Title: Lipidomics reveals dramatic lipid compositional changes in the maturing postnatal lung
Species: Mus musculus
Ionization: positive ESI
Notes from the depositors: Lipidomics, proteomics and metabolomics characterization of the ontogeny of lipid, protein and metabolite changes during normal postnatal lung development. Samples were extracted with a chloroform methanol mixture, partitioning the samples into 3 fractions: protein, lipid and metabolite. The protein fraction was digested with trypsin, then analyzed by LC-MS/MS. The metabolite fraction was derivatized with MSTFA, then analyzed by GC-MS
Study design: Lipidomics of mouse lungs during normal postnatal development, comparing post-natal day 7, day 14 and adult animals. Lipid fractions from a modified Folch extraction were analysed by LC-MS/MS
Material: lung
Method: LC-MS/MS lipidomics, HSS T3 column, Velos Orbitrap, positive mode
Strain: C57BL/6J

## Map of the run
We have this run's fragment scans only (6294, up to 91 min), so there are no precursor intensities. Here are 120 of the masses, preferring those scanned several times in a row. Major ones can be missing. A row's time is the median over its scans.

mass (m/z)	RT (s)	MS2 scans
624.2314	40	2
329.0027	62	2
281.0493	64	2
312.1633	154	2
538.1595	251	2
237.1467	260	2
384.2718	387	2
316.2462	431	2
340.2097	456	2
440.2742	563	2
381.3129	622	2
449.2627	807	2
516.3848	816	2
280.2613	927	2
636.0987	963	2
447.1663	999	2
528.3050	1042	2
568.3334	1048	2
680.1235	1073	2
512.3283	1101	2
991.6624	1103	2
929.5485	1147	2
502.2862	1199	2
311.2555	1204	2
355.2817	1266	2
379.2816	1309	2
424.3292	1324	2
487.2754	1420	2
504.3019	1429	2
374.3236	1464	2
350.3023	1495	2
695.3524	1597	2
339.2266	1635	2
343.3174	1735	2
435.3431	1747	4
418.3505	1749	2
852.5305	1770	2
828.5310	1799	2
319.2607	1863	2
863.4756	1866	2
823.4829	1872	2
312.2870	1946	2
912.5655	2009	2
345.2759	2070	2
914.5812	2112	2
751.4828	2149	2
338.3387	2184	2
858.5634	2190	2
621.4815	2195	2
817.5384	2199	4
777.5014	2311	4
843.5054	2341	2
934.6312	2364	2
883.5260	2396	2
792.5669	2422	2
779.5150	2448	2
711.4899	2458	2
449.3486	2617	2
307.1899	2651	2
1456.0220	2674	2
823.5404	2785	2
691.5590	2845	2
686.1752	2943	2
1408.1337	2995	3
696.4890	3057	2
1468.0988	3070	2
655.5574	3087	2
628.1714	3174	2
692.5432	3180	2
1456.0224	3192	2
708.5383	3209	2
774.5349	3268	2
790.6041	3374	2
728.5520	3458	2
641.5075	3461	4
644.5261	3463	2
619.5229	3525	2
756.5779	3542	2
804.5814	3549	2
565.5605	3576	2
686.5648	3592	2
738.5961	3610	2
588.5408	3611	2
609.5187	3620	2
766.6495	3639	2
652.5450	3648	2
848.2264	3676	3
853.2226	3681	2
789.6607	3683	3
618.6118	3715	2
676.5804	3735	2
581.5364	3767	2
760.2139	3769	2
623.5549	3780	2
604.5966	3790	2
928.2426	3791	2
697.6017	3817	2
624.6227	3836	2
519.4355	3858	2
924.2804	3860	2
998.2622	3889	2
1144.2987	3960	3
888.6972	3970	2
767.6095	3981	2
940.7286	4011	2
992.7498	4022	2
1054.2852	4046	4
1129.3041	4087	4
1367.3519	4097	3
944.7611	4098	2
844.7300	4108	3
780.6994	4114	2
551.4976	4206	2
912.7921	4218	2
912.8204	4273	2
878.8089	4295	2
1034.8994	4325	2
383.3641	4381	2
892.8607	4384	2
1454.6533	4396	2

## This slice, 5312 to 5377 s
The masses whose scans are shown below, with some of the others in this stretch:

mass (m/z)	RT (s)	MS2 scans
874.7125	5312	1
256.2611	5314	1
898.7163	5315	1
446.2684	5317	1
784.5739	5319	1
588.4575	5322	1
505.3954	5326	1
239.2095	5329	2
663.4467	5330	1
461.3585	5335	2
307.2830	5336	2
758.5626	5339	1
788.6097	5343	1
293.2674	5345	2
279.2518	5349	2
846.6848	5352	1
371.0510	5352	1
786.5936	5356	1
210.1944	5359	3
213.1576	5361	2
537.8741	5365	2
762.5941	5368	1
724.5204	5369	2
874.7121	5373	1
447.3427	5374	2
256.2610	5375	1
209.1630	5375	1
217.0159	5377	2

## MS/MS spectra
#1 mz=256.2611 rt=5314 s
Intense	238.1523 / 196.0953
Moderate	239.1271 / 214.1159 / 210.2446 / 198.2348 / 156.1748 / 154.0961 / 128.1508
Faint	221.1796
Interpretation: Ion formula probably C16H34NO+. Some main peaks are unassigned, so the spectrum may be mixed.

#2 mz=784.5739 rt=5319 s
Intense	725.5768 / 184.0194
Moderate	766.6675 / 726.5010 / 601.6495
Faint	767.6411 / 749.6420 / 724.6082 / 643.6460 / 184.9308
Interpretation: A weak lead: PC 34:0, C42H84NO8P, [M+Na]+. This ion alone may not settle the call. Estimated probability 0.68.
Peak formulas, by exact mass:
725.5768 C41H83NaO6P+ loss of CHNO2
726.5010 C38H74NNaO8P+ loss of C4H10

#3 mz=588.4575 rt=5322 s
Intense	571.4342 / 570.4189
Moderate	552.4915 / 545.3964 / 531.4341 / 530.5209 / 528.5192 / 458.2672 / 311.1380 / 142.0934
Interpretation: Ion formula probably C36H62NO5+. Some main peaks are unassigned, so the spectrum may be mixed.

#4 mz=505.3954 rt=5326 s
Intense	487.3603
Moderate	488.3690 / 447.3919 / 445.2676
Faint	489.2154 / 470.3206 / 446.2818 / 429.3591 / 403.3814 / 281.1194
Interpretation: Ion formula probably C30H53N2O4+. Some main peaks are unassigned, so the spectrum may be mixed.

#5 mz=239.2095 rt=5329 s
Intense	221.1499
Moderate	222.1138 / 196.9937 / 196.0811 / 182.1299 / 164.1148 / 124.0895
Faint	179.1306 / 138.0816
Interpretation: Composition C14H27N2O+; not identified further. A better scan would help confirm this. Some main peaks are unassigned, so the spectrum may be mixed.

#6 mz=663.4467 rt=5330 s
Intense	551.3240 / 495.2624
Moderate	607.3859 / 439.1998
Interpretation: [M+H]+ of C42H63O4P; probably Tris(2,4-di-tert-butylphenyl)phosphate, CC(C)(C)c1ccc(OP(=O)(Oc2ccc(C(C)(C)C)cc2C(C)(C)C)Oc2ccc(C(C)(C)C)cc2C(C)(C)C)c(C(C)(C)C)c1 or a near isomer. Estimated probability 0.75. Class: Organic phosphoric acids and derivatives.
Possible structures for C42H63O4P [M+H]+ (probability):
Tris(2,4-di-tert-butylphenyl)phosphate, CC(C)(C)c1ccc(OP(=O)(Oc2ccc(C(C)(C)C)cc2C(C)(C)C)Oc2ccc(C(C)(C)C)cc2C(C)(C)C)c(C(C)(C)C)c1 (40%)
tris(3,5-ditert-butylphenyl) phosphate, CC(C)(C)c1cc(OP(=O)(Oc2cc(C(C)(C)C)cc(C(C)(C)C)c2)Oc2cc(C(C)(C)C)cc(C(C)(C)C)c2)cc(C(C)(C)C)c1 (4%)
other (56%)
Peak formulas, by exact mass:
439.1998 C26H32O4P+
495.2624 C30H40O4P+
551.3240 C34H48O4P+
607.3859 C38H56O4P+ loss of C4H8

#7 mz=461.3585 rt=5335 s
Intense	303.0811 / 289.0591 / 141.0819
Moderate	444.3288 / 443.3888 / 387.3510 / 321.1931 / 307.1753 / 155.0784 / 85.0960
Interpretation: Ion formula probably C29H49O4+. A better scan would help confirm this. Some main peaks are unassigned, so the spectrum may be mixed.

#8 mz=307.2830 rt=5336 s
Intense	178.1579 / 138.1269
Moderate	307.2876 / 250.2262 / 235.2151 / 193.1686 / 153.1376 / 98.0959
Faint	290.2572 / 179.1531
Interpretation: C18H35N4+; most likely C18H34N4 as [M+H]+. No structure assigned. Estimated probability 0.99.
Possible structures for C18H34N4 [M+H]+ (probability):
CC1(C)CC(=NN=C2CC(C)(C)NC(C)(C)C2)CC(C)(C)N1 (22%)
CCC1CC(=NN=C2CC(C)(C)NC(C)(C)C2)CC(C)(C)N1 (9%)
other (69%)
Peak formulas, by exact mass:
98.0959 C6H12N+
138.1269 C9H16N+
153.1376 C9H17N2+
178.1579 C12H20N+
179.1531 C11H19N2+
193.1686 C12H21N2+
235.2151 C15H27N2+ loss of C3H8N2
250.2262 C15H28N3+ loss of C3H7N
290.2572 C18H32N3+ loss of NH3

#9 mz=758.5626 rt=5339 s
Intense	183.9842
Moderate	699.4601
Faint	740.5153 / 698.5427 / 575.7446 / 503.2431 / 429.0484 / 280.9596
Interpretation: Ion formula probably C42H81NO8P+. A better scan would help confirm this. Some main peaks are unassigned, so the spectrum may be mixed.

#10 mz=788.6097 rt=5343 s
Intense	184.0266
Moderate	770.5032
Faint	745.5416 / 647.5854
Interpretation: Ion formula probably C44H87NO8P+. Estimated probability 0.75.
Peak formulas, by exact mass:
184.0266 C8H9O3P+•

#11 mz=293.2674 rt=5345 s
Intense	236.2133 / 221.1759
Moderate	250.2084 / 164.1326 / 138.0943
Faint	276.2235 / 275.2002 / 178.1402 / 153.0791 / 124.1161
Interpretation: Composition C17H33N4+; not identified further. A better scan would help confirm this.

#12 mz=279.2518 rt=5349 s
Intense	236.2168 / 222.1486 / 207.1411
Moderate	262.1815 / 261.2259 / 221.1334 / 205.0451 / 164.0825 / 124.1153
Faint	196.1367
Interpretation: Ion formula probably C16H31N4+. A better scan would help confirm this. Some main peaks are unassigned, so the spectrum may be mixed.

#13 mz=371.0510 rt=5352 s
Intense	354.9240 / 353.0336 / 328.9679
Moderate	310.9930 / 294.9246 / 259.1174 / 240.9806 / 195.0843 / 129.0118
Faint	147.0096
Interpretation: Reads as metal adduct ion. A better scan would help confirm this. Estimated probability 0.76.

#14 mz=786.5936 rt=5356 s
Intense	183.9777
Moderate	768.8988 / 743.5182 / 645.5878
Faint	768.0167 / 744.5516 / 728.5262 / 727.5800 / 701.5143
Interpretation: Ion formula probably C44H85NO8P+. Estimated probability 0.75. Class: Glycerophospholipids.
Peak formulas, by exact mass:
645.5878 C39H82O4P+
744.5516 C41H79NO8P+ loss of C3H6

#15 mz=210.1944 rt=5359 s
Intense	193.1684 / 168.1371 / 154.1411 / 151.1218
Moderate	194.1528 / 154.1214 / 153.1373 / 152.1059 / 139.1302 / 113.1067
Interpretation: Composition C12H24N3+; not identified further. A better scan would help confirm this.

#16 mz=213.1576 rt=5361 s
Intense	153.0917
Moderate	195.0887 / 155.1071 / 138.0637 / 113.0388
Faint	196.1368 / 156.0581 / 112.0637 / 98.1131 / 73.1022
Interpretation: Ion formula probably C11H21N2O2+.

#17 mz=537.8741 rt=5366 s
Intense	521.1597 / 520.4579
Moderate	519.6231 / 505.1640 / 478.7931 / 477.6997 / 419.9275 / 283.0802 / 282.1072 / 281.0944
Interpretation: Reads as inorganic or metal-containing ion. A better scan would help confirm this. Estimated probability 0.78.

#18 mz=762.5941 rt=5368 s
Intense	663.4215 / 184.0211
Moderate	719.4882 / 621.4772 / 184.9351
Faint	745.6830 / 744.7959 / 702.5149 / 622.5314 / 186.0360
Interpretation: Ion formula probably C42H85NO8P+.

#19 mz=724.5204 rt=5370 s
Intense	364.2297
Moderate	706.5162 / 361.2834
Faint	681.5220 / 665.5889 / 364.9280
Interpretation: Ion formula probably C41H75NO7P+.

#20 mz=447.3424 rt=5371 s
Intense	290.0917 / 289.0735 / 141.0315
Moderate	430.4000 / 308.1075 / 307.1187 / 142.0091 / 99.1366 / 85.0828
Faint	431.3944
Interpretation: Ion formula probably C28H47O4+. A better scan would help confirm this. Some main peaks are unassigned, so the spectrum may be mixed.

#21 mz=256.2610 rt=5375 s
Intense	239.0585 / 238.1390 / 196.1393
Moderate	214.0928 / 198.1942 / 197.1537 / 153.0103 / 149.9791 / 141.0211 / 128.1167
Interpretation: Ion formula probably C16H34NO+. Some main peaks are unassigned, so the spectrum may be mixed.

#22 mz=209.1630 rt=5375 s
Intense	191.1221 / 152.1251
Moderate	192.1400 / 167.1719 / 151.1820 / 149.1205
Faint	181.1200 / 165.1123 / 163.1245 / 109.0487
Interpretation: Fragments with one fitting formula: 165.1123 C8H13N4+. No formula scored well. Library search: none.

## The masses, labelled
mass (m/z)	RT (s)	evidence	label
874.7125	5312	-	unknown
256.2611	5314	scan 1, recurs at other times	tentatively C16H34NO+ (the spectrum may be mixed) (perhaps background, or a peak's tail)
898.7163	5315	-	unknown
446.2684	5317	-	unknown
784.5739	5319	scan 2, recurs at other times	tentatively PC 34:0, C42H84NO8P [M+Na]+ (perhaps background, or a peak's tail)
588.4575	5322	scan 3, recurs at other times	tentatively C36H62NO5+ (the spectrum may be mixed) (perhaps background, or a peak's tail)
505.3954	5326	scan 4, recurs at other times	tentatively C30H53N2O4+ (the spectrum may be mixed) (perhaps background, or a peak's tail)
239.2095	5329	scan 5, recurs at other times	probably C14H27N2O+ (the spectrum may be mixed) (perhaps background, or a peak's tail)
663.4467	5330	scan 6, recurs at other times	likely Tris(2,4-di-tert-butylphenyl)phosphate or an isomer, C42H63O4P [M+H]+, usually a lab contaminant (perhaps background, or a peak's tail)
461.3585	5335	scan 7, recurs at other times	tentatively C29H49O4+ (the spectrum may be mixed) (perhaps background, or a peak's tail)
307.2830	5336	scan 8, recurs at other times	probably C18H34N4 [M+H]+ (perhaps background, or a peak's tail)
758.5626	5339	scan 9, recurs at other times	tentatively C42H81NO8P+ (the spectrum may be mixed) (perhaps background, or a peak's tail)
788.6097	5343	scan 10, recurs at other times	tentatively C44H87NO8P+ (perhaps background, or a peak's tail)
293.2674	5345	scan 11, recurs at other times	probably C17H33N4+ (perhaps background, or a peak's tail)
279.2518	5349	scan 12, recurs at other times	tentatively C16H31N4+ (the spectrum may be mixed) (perhaps background, or a peak's tail)
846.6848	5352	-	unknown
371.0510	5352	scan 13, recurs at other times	probably a metal adduct ion (perhaps background, or a peak's tail)
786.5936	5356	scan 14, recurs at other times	tentatively C44H85NO8P+ (perhaps background, or a peak's tail)
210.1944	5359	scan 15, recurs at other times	probably C12H24N3+ (perhaps background, or a peak's tail)
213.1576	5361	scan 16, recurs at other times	tentatively C11H21N2O2+ (perhaps background, or a peak's tail)
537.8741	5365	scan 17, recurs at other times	probably an inorganic or metal-containing ion (perhaps background, or a peak's tail)
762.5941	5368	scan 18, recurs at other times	tentatively C42H85NO8P+ (perhaps background, or a peak's tail)
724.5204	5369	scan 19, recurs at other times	tentatively C41H75NO7P+ (perhaps background, or a peak's tail)
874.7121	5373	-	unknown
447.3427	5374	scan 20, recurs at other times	tentatively C28H47O4+ (the spectrum may be mixed) (perhaps background, or a peak's tail)
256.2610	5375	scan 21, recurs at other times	tentatively C16H34NO+ (the spectrum may be mixed) (perhaps background, or a peak's tail)
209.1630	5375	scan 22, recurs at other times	unknown (perhaps background, or a peak's tail)
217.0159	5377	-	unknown